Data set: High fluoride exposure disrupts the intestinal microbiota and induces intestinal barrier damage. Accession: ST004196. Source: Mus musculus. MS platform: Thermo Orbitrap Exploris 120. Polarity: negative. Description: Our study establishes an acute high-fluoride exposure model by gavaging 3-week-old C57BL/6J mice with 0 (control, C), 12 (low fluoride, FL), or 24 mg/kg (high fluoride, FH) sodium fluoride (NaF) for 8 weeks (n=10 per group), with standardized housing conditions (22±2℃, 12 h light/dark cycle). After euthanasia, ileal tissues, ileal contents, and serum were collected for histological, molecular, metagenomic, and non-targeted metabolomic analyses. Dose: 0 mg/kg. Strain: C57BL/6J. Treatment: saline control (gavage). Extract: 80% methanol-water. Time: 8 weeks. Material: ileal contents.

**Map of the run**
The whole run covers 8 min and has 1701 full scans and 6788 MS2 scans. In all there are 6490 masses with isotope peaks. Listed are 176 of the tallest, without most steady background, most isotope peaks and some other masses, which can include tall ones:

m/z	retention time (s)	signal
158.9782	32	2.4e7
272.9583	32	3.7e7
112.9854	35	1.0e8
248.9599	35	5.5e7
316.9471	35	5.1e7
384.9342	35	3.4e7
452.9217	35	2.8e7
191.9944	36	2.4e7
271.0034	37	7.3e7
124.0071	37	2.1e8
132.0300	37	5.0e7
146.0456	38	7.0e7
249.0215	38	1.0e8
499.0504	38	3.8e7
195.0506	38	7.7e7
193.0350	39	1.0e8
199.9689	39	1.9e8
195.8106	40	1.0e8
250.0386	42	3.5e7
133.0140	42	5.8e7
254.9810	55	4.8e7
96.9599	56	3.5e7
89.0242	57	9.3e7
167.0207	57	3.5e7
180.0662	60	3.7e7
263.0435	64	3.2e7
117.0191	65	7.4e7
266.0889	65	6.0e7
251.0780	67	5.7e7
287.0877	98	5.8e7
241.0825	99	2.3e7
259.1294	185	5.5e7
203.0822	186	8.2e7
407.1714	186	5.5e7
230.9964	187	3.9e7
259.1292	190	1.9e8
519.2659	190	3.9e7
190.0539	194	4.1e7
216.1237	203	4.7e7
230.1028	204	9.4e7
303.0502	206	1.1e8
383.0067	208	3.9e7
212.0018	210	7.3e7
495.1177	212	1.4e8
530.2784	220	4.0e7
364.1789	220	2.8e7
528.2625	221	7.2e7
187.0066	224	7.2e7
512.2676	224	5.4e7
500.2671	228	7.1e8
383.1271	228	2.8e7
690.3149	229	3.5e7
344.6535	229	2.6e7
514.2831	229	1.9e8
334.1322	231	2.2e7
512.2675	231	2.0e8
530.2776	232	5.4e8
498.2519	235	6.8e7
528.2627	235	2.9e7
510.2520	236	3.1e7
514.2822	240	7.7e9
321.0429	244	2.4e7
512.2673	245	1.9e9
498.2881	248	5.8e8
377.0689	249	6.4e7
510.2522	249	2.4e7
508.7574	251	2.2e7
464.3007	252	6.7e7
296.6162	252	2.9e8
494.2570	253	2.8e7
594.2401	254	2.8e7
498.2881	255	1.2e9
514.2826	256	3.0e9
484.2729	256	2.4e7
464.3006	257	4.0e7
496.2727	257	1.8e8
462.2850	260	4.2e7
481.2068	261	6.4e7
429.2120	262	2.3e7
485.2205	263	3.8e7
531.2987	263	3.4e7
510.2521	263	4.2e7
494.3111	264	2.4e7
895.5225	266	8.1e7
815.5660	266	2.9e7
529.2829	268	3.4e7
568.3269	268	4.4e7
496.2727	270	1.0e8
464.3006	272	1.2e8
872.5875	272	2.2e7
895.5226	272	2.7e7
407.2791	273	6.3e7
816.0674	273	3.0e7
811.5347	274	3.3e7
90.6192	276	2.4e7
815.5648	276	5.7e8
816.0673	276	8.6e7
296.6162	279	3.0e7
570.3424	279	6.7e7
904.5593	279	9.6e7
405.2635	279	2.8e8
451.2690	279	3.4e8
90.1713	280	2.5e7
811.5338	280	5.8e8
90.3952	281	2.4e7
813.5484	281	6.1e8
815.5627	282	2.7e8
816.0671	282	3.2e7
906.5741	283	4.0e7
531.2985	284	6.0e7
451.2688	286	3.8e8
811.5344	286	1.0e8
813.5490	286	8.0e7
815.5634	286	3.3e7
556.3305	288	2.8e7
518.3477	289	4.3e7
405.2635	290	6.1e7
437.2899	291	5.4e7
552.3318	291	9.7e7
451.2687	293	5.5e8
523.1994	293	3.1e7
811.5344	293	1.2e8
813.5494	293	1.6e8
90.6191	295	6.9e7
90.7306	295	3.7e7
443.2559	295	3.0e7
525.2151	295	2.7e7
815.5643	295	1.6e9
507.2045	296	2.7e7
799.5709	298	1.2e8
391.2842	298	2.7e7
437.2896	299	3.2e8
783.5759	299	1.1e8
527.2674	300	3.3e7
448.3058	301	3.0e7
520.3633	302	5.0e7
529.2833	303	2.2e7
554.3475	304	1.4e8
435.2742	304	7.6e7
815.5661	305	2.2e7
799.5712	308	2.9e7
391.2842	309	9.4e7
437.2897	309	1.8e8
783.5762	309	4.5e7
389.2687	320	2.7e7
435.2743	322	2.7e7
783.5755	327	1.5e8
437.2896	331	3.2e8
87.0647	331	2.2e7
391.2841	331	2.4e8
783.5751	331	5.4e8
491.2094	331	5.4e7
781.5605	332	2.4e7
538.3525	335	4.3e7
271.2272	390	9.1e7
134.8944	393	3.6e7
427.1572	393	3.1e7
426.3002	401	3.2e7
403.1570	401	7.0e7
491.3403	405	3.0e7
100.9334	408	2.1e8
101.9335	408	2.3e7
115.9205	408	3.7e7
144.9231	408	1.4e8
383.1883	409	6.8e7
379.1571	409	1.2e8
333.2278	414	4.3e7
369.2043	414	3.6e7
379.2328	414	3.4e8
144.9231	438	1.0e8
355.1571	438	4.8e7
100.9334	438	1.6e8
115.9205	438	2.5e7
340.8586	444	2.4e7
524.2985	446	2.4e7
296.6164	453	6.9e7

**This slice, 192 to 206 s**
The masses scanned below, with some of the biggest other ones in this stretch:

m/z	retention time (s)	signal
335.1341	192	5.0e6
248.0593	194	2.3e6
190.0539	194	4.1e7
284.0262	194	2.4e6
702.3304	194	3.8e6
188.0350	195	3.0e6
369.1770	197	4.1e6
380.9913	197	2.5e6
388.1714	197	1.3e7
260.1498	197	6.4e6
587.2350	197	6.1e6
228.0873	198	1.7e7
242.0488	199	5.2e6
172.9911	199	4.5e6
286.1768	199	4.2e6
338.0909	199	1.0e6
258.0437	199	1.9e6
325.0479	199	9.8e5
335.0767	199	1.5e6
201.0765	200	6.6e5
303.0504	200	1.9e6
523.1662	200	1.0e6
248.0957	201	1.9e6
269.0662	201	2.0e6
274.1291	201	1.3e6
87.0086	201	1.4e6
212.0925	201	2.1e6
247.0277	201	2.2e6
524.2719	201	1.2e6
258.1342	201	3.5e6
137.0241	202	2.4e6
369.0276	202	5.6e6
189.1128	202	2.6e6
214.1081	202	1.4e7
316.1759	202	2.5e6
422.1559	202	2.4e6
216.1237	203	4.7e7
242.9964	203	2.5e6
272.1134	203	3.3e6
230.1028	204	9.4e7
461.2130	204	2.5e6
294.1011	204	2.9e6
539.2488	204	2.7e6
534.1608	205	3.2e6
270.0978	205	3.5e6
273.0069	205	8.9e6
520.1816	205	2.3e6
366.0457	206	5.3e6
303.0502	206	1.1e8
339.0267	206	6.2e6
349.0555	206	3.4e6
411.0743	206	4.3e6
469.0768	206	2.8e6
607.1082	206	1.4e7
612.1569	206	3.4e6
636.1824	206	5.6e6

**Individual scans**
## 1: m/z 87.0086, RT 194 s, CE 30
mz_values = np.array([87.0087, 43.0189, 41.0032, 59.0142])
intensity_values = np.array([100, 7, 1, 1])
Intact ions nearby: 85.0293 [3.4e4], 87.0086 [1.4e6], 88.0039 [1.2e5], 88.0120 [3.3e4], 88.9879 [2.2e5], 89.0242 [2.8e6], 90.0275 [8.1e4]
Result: Ion formula C3H3O3-; adduct and structure open. Possibly formed in the source.
Peak assignments: m/z 41.0032 C2HO- (CH2O2 lost); m/z 43.0189 C2H3O- (CO2 lost); m/z 59.0142 C2H3O2- (CO lost); m/z 87.0087 precursor

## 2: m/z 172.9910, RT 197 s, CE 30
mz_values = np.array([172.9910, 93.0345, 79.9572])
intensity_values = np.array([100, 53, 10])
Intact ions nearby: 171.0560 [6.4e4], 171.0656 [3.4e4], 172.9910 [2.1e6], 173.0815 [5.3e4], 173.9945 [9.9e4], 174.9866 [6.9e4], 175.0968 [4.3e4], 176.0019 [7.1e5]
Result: Best structure, with high confidence: Phenylsulfate, O=S(=O)(O)Oc1ccccc1 (C6H6O4S, [M-H]-).
Peak assignments: m/z 93.0345 C6H5O- (SO3 lost); m/z 172.9910 precursor
Structure candidates for C6H6O4S [M-H]-, most likely first: Phenylsulfate, O=S(=O)(O)Oc1ccccc1 0.91; not listed 0.09

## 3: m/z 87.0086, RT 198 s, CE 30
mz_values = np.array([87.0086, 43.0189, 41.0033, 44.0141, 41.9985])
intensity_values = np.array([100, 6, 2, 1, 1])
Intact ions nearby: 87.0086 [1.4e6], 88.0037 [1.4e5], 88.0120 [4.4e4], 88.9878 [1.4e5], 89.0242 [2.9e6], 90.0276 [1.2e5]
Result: Ion formula C3H3O3-; adduct and structure open.
Peak assignments: m/z 41.0033 C2HO- (CH2O2 lost); m/z 43.0189 C2H3O- (CO2 lost); m/z 87.0086 precursor

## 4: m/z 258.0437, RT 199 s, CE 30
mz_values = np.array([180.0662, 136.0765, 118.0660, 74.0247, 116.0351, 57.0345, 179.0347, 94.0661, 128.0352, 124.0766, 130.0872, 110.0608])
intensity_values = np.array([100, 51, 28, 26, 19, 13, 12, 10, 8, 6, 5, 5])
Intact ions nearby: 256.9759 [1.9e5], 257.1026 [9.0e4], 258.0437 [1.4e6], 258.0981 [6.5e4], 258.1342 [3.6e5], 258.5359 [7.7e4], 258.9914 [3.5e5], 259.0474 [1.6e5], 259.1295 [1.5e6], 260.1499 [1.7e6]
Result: Likely formula C10H13NO5S ([M-H]-, ion C10H12NO5S-).
Peak assignments: m/z 57.0345 C3H5O-; m/z 74.0247 C2H4NO2- (C8H8O3S lost); m/z 94.0661 C6H8N- (C4H4O5S lost); m/z 110.0608 C6H8NO- (C4H4O4S lost); m/z 116.0351 C4H6NO3- (C6H6O2S lost); m/z 118.0660 C8H8N- (C2H4O5S lost); m/z 124.0766 C7H10NO- (C3H2O4S lost); m/z 128.0352 C5H6NO3- (C5H6O2S lost); m/z 136.0765 C8H10NO- (C2H2O4S lost); m/z 179.0347 C9H7O4- (CH5NOS lost); m/z 180.0662 C9H10NO3- (CH2O2S lost)

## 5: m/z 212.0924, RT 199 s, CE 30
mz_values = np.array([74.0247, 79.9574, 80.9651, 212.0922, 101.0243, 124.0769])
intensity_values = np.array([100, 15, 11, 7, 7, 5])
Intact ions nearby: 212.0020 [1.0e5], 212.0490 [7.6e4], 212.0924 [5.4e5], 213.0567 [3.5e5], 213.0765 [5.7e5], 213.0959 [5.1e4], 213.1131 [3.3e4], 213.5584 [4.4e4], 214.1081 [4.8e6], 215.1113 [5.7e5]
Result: Ion formula C10H14NO4-; adduct and structure open. Class: Carboxylic acids and derivatives.
Peak assignments: m/z 74.0247 C2H4NO2- (C8H10O2 lost); m/z 101.0243 C4H5O3- (C6H9NO lost); m/z 124.0769 C7H10NO- (C3H4O3 lost); m/z 212.0922 precursor

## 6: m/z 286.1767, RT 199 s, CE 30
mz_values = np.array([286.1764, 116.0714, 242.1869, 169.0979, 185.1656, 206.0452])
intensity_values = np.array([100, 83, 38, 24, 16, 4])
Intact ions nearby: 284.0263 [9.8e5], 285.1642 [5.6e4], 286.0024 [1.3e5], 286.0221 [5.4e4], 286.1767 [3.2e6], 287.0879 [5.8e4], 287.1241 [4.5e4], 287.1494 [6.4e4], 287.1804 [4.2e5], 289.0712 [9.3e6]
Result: Ion formula C13H24N3O4-; adduct and structure open. Class: Polypeptides.
Peak assignments: m/z 116.0714 C5H10NO2- (C8H14N2O2 lost); m/z 169.0979 C8H13N2O2- (C5H11NO2 lost); m/z 185.1656 C10H21N2O- (C3H3NO3 lost); m/z 242.1869 C12H24N3O2- (CO2 lost); m/z 286.1764 precursor

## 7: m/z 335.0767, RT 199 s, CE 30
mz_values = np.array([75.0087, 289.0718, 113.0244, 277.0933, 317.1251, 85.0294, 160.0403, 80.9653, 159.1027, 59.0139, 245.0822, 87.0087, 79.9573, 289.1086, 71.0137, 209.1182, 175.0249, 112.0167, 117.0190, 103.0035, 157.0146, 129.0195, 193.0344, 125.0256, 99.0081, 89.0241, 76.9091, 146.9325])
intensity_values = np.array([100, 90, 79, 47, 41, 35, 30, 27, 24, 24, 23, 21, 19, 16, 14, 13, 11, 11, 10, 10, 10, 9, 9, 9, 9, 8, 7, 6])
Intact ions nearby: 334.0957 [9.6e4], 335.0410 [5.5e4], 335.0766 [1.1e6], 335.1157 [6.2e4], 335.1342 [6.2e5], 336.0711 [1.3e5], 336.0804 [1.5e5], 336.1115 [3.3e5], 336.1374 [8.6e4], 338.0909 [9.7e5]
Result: Ion formula C16H15O8-; adduct and structure open.
Peak assignments: m/z 59.0139 C2H3O2-; m/z 71.0137 C3H3O2-; m/z 75.0087 C2H3O3-; m/z 85.0294 C4H5O2-; m/z 87.0087 C3H3O3-; m/z 89.0241 C3H5O3-; m/z 99.0081 C4H3O3-; m/z 103.0035 C3H3O4-; m/z 112.0167 C5H4O3-•; m/z 113.0244 C5H5O3-; m/z 117.0190 C4H5O4-; m/z 129.0195 C5H5O4-; m/z 157.0146 C6H5O5- (C10H10O3 lost); m/z 175.0249 C6H7O6- (C10H8O2 lost); m/z 193.0344 C6H9O7- (C10H6O lost); m/z 245.0822 C14H13O4- (C2H2O4 lost); m/z 289.0718 C15H13O6- (CH2O2 lost)

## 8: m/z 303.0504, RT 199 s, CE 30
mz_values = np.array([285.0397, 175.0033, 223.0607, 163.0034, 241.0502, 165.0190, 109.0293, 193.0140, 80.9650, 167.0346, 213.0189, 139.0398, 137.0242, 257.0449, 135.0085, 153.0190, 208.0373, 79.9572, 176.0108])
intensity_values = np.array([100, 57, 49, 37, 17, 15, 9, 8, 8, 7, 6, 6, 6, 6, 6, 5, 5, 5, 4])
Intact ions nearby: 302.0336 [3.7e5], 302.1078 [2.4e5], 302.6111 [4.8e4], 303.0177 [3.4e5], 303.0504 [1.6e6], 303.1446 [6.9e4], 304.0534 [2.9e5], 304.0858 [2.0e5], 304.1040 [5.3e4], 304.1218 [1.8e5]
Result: C15H12O7, seen as [M-H]-. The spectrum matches Dihydrorobinetin, O=C1c2ccc(O)cc2OC(c2cc(O)c(O)c(O)c2)C1O (MSI level 2). Belongs to Phenylpropanoids and polyketides > Flavonoids.
Peak assignments: m/z 109.0293 C6H5O2- (C9H6O5 lost); m/z 137.0242 C7H5O3- (C8H6O4 lost); m/z 139.0398 C7H7O3- (C8H4O4 lost); m/z 153.0190 C7H5O4- (C8H6O3 lost); m/z 165.0190 C8H5O4- (C7H6O3 lost); m/z 167.0346 C8H7O4- (C7H4O3 lost); m/z 193.0140 C9H5O5- (C6H6O2 lost); m/z 241.0502 C14H9O4- (CH2O3 lost); m/z 257.0449 C14H9O5- (CH2O2 lost); m/z 285.0397 C15H9O6- (H2O lost)

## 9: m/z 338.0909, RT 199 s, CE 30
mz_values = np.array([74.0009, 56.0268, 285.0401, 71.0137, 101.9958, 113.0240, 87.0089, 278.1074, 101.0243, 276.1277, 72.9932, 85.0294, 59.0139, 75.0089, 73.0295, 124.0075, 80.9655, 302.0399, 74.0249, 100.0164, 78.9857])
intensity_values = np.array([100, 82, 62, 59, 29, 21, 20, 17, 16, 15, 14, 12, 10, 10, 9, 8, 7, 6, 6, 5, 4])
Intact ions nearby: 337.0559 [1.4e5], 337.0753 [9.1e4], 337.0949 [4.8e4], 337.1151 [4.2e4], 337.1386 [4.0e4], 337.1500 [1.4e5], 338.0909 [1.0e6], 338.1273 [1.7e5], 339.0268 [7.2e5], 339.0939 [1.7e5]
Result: Ion formula probably C12H20NO8S-. Another ion of the same compound would help confirm this.
Peak assignments: m/z 59.0139 C2H3O2-; m/z 71.0137 C3H3O2-; m/z 72.9932 C2HO3-; m/z 73.0295 C3H5O2-; m/z 74.0249 C2H4NO2-; m/z 75.0089 C2H3O3-; m/z 78.9857 CH3O2S-; m/z 80.9655 HO3S-; m/z 85.0294 C4H5O2-; m/z 87.0089 C3H3O3-; m/z 101.0243 C4H5O3-; m/z 113.0240 C5H5O3-; m/z 124.0075 C2H6NO3S-

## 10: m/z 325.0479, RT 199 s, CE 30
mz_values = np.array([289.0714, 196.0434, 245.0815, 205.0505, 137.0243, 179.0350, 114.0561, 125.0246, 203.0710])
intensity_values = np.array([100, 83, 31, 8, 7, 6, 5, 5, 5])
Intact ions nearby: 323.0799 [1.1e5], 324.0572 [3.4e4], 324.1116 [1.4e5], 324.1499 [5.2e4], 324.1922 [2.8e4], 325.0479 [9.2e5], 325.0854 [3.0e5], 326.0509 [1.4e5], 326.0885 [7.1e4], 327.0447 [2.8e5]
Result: Likely formula C15H14O6 ([M+Cl]-, ion C15H14ClO6-).
Peak assignments: m/z 125.0246 C6H5O3-; m/z 137.0243 C7H5O3- (C8H9ClO3 lost); m/z 179.0350 C9H7O4- (C6H7ClO2 lost); m/z 203.0710 C12H11O3- (C3H3ClO3 lost); m/z 205.0505 C11H9O4- (C4H5ClO2 lost); m/z 245.0815 C14H13O4- (CHClO2 lost); m/z 289.0714 C15H13O6- (HCl lost)
Structure candidates for C15H14O6 [M+Cl]-, most likely first: epicatechin, Oc1cc(O)c2c(c1)OC(c1ccc(O)c(O)c1)C(O)C2 0.18; Oc1cc(O)c(CC2OC2c2ccc(O)c(O)c2)c(O)c1 0.05; not listed 0.77

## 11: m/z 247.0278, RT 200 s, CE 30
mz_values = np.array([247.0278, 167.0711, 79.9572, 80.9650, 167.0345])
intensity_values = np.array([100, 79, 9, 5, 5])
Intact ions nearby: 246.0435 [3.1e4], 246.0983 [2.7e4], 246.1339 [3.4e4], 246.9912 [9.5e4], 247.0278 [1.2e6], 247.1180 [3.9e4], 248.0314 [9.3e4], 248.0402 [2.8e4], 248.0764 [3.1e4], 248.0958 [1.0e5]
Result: Likely formula C9H12O6S ([M-H]-, ion C9H11O6S-).
Peak assignments: m/z 80.9650 HO3S- (C9H10O3 lost); m/z 167.0345 C8H7O4- (CH4O2S lost); m/z 167.0711 C9H11O3- (SO3 lost); m/z 247.0278 precursor

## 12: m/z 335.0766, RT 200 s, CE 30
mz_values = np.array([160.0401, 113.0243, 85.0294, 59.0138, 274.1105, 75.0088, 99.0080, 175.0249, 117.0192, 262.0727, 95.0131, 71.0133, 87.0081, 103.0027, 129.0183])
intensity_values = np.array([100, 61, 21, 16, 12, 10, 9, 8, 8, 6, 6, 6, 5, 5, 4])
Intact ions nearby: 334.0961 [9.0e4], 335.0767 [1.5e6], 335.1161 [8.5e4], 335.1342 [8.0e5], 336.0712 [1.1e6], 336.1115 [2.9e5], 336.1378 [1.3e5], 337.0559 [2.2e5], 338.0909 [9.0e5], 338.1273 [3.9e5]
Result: Comes out with scan 10, and the two masses fit one molecule, C15H14O6, as [M+Cl]- there and [M+HCOO]- here. The ion is then C16H15O8-.

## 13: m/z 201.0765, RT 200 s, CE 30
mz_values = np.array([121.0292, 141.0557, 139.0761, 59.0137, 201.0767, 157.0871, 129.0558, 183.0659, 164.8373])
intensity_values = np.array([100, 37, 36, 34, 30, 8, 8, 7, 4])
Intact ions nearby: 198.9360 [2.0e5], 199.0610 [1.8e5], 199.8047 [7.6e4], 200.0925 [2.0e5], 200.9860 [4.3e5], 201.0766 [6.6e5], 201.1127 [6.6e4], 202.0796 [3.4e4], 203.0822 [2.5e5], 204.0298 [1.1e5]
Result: Ion formula C9H13O5-; adduct and structure open.
Peak assignments: m/z 59.0137 C2H3O2- (C7H10O3 lost); m/z 121.0292 C7H5O2-; m/z 129.0558 C6H9O3- (C3H4O2 lost); m/z 139.0761 C8H11O2- (CH2O3 lost); m/z 141.0557 C7H9O3- (C2H4O2 lost); m/z 157.0871 C8H13O3- (CO2 lost); m/z 183.0659 C9H11O4- (H2O lost); m/z 201.0767 precursor

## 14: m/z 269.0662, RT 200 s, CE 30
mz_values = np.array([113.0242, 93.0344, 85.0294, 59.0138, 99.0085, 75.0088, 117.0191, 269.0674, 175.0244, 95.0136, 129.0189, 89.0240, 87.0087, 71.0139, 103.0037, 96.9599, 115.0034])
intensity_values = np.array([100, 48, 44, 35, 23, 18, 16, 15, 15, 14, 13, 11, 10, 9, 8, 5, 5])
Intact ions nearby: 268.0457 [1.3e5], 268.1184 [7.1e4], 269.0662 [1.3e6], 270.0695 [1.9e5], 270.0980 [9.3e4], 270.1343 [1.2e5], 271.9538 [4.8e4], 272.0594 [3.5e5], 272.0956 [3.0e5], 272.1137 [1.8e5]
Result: Level 2: Phenyl glucuronide | C12H14O7 | [M-H]- | O=C(O)C1OC(Oc2ccccc2)C(O)C(O)C1O No standard was run, so an isomer is possible.
Peak assignments: m/z 59.0138 C2H3O2-; m/z 71.0139 C3H3O2- (C9H10O5 lost); m/z 75.0088 C2H3O3- (C10H10O4 lost); m/z 85.0294 C4H5O2- (C8H8O5 lost); m/z 87.0087 C3H3O3- (C9H10O4 lost); m/z 89.0240 C3H5O3- (C9H8O4 lost); m/z 93.0344 C6H5O- (C6H8O6 lost); m/z 95.0136 C5H3O2- (C7H10O5 lost); m/z 99.0085 C4H3O3- (C8H10O4 lost); m/z 103.0037 C3H3O4- (C9H10O3 lost); m/z 113.0242 C5H5O3- (C7H8O4 lost); m/z 115.0034 C4H3O4- (C8H10O3 lost); m/z 117.0191 C4H5O4- (C8H8O3 lost); m/z 129.0189 C5H5O4- (C7H8O3 lost); m/z 175.0244 C6H7O6- (C6H6O lost); m/z 269.0674 precursor

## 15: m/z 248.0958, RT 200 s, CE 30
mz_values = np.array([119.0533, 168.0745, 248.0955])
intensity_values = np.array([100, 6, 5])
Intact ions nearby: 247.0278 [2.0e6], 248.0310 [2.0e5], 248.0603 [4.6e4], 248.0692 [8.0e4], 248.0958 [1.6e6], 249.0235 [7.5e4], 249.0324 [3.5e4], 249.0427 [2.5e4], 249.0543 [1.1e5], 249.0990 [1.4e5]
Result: Ion formula C10H18NO4S-; adduct and structure open.
Peak assignments: m/z 119.0533 C5H11OS- (C5H7NO3 lost); m/z 248.0955 precursor

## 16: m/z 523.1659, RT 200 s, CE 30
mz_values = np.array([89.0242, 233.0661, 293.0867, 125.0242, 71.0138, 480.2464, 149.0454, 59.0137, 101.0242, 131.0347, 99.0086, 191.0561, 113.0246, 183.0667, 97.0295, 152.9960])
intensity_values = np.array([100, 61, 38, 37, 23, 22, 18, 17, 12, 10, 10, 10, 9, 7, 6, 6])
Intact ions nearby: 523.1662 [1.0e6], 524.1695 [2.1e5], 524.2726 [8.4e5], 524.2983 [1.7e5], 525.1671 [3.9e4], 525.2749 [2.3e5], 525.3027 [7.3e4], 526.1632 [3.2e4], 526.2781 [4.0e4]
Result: Tentatively Kelampayoside A, COc1cc(OC2OC(COC3OCC(O)(CO)C3O)C(O)C(O)C2O)cc(OC)c1OC or a related isomer (C20H30O13, [M+HCOO]-). Class: Organooxygen compounds.
Peak assignments: m/z 59.0137 C2H3O2-; m/z 71.0138 C3H3O2-; m/z 89.0242 C3H5O3-; m/z 97.0295 C5H5O2-; m/z 99.0086 C4H3O3-; m/z 101.0242 C4H5O3-; m/z 113.0246 C5H5O3-; m/z 125.0242 C6H5O3-; m/z 131.0347 C5H7O4-; m/z 149.0454 C5H9O5-; m/z 183.0667 C9H11O4-; m/z 191.0561 C7H11O6-; m/z 233.0661 C9H13O7-; m/z 293.0867 C11H17O9-

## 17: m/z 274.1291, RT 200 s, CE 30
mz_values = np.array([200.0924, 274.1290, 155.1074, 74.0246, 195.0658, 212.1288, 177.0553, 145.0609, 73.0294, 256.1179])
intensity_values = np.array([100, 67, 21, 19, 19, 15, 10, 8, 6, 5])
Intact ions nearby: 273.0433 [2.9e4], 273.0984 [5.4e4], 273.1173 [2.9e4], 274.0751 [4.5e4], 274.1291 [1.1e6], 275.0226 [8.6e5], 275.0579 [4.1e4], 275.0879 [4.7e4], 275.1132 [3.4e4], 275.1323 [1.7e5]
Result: Ion formula C12H20NO6-; adduct and structure open.
Peak assignments: m/z 73.0294 C3H5O2-; m/z 74.0246 C2H4NO2-; m/z 155.1074 C9H15O2- (C3H5NO4 lost); m/z 177.0553 C10H9O3-; m/z 195.0658 C10H11O4-; m/z 200.0924 C9H14NO4- (C3H6O2 lost); m/z 212.1288 C11H18NO3- (CH2O3 lost); m/z 256.1179 C12H18NO5- (H2O lost); m/z 274.1290 precursor

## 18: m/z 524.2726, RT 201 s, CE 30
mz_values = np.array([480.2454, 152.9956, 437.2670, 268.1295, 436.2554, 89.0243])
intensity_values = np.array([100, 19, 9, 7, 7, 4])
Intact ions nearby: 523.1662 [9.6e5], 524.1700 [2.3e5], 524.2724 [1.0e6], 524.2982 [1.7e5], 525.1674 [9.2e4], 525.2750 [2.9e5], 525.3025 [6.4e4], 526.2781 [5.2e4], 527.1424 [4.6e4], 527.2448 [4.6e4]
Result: Likely formula C24H39N5O8 ([M-H]-, ion C24H38N5O8-).
Peak assignments: m/z 89.0243 C3H5O3-; m/z 268.1295 C12H18N3O4-; m/z 436.2554 C21H34N5O5- (C3H4O3 lost); m/z 480.2454 C22H34N5O7- (C2H4O lost)

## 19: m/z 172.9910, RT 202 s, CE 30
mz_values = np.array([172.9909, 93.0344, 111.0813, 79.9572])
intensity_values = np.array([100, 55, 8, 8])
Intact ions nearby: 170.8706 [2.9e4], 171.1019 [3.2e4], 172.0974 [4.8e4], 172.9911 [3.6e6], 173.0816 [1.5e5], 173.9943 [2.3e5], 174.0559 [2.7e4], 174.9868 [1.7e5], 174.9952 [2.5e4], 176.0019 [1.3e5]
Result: Best structure, with high confidence: Phenylsulfate, O=S(=O)(O)Oc1ccccc1 (C6H6O4S, [M-H]-).
Peak assignments: m/z 93.0344 C6H5O- (SO3 lost); m/z 172.9909 precursor
Structure candidates for C6H6O4S [M-H]-, most likely first: Phenylsulfate, O=S(=O)(O)Oc1ccccc1 0.90; not listed 0.10

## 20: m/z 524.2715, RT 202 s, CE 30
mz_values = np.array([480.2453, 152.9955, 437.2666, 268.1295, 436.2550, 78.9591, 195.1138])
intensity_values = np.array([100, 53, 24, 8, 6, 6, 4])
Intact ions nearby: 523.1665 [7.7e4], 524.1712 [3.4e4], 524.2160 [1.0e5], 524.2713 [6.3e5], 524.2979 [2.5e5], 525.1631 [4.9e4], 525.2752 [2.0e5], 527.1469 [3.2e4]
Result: Likely formula C24H39N5O8 ([M-H]-, ion C24H38N5O8-).
Peak assignments: m/z 195.1138 C10H15N2O2-; m/z 268.1295 C12H18N3O4-; m/z 436.2550 C21H34N5O5- (C3H4O3 lost); m/z 480.2453 C22H34N5O7- (C2H4O lost)

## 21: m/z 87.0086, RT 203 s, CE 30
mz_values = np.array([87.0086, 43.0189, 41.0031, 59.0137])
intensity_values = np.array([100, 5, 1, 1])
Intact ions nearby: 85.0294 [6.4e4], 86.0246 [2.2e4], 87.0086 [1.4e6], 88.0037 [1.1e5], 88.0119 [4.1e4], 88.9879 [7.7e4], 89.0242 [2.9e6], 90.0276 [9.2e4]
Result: Ion formula C3H3O3-; adduct and structure open.
Peak assignments: m/z 41.0031 C2HO- (CH2O2 lost); m/z 43.0189 C2H3O- (CO2 lost); m/z 59.0137 C2H3O2- (CO lost); m/z 87.0086 precursor

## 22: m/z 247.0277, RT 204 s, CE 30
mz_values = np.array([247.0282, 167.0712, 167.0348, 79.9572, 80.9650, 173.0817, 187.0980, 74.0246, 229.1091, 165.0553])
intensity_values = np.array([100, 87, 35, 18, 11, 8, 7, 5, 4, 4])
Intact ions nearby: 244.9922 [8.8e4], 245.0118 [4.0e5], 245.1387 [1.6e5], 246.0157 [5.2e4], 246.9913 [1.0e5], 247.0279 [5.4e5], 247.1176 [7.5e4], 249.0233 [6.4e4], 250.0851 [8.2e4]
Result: Likely formula C9H12O6S ([M-H]-, ion C9H11O6S-). Class: Organic sulfuric acids and derivatives.
Peak assignments: m/z 80.9650 HO3S- (C9H10O3 lost); m/z 165.0553 C9H9O3- (H2O3S lost); m/z 167.0348 C8H7O4- (CH4O2S lost); m/z 167.0712 C9H11O3- (SO3 lost); m/z 247.0282 precursor

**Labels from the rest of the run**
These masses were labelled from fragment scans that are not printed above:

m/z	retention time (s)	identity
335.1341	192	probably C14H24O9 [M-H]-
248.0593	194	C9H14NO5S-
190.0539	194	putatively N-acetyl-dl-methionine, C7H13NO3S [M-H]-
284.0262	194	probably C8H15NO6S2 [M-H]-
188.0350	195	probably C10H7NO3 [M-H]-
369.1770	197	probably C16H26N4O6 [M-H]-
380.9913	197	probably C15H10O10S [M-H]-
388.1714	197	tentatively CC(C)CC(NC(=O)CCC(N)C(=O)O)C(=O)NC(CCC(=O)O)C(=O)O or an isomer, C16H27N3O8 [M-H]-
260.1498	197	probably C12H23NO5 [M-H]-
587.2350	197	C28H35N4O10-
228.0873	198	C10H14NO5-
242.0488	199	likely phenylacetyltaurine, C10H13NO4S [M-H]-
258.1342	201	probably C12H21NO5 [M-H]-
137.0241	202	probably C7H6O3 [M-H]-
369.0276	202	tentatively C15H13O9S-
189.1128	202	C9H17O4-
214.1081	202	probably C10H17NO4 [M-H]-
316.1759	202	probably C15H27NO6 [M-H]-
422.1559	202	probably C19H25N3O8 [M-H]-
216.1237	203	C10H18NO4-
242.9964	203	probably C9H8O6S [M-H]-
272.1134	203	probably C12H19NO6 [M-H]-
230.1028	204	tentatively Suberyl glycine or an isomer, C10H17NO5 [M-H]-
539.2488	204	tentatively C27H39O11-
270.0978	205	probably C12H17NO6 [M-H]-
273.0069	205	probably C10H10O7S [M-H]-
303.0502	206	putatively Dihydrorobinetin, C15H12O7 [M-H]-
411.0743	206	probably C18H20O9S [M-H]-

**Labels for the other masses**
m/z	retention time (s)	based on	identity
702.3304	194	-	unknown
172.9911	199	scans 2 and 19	Phenylsulfate, C6H6O4S [M-H]-
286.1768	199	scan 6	C13H24N3O4-
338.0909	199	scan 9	tentatively C12H20NO8S-
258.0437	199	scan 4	probably C10H13NO5S [M-H]-
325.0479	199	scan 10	probably C15H14O6 [M+Cl]-
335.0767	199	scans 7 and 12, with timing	probably [M+HCOO]- of the molecule that gives 325.0479 (C15H14O6)
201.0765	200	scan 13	C9H13O5-
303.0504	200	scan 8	putatively Dihydrorobinetin, C15H12O7 [M-H]-
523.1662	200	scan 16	tentatively Kelampayoside A or an isomer, C20H30O13 [M+HCOO]-
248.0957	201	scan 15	C10H18NO4S-
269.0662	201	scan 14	putatively Phenyl glucuronide or an isomer, C12H14O7 [M-H]-
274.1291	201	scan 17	C12H20NO6-
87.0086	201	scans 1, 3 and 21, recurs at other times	C3H3O3- (perhaps background, or a peak's tail)
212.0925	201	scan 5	C10H14NO4-
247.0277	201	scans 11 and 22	probably C9H12O6S [M-H]-
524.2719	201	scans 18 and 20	probably C24H39N5O8 [M-H]-
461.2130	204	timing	probably [2M-H]- of the molecule that gives 230.1028 (tentatively Suberyl glycine or an isomer)
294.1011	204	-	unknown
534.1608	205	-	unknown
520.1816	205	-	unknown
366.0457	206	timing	probably [M+NO3]- of the molecule that gives 303.0502 (putatively Dihydrorobinetin)
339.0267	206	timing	probably [M+Cl]- of the molecule that gives 303.0502 (putatively Dihydrorobinetin)
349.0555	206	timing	probably [M+HCOO]- of the molecule that gives 303.0502 (putatively Dihydrorobinetin)
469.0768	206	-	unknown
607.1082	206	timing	probably [2M-H]- of the molecule that gives 303.0502 (putatively Dihydrorobinetin)
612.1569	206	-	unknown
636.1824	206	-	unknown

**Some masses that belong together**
- At 199 s, 2 masses probably come from one molecule, C15H14O6: 325.0479 [M+Cl]- and 335.0767 [M+HCOO]-.
- At 204 s, 2 masses probably come from one molecule, tentatively Suberyl glycine or an isomer (C10H17NO5): 230.1028 [M-H]- and 461.2130 [2M-H]-.
- At 206 s, 5 masses probably come from one molecule, putatively Dihydrorobinetin (C15H12O7): 303.0502 [M-H]-, 349.0555 [M+HCOO]-, 339.0267 [M+Cl]-, 366.0457 [M+NO3]- and 607.1082 [2M-H]-.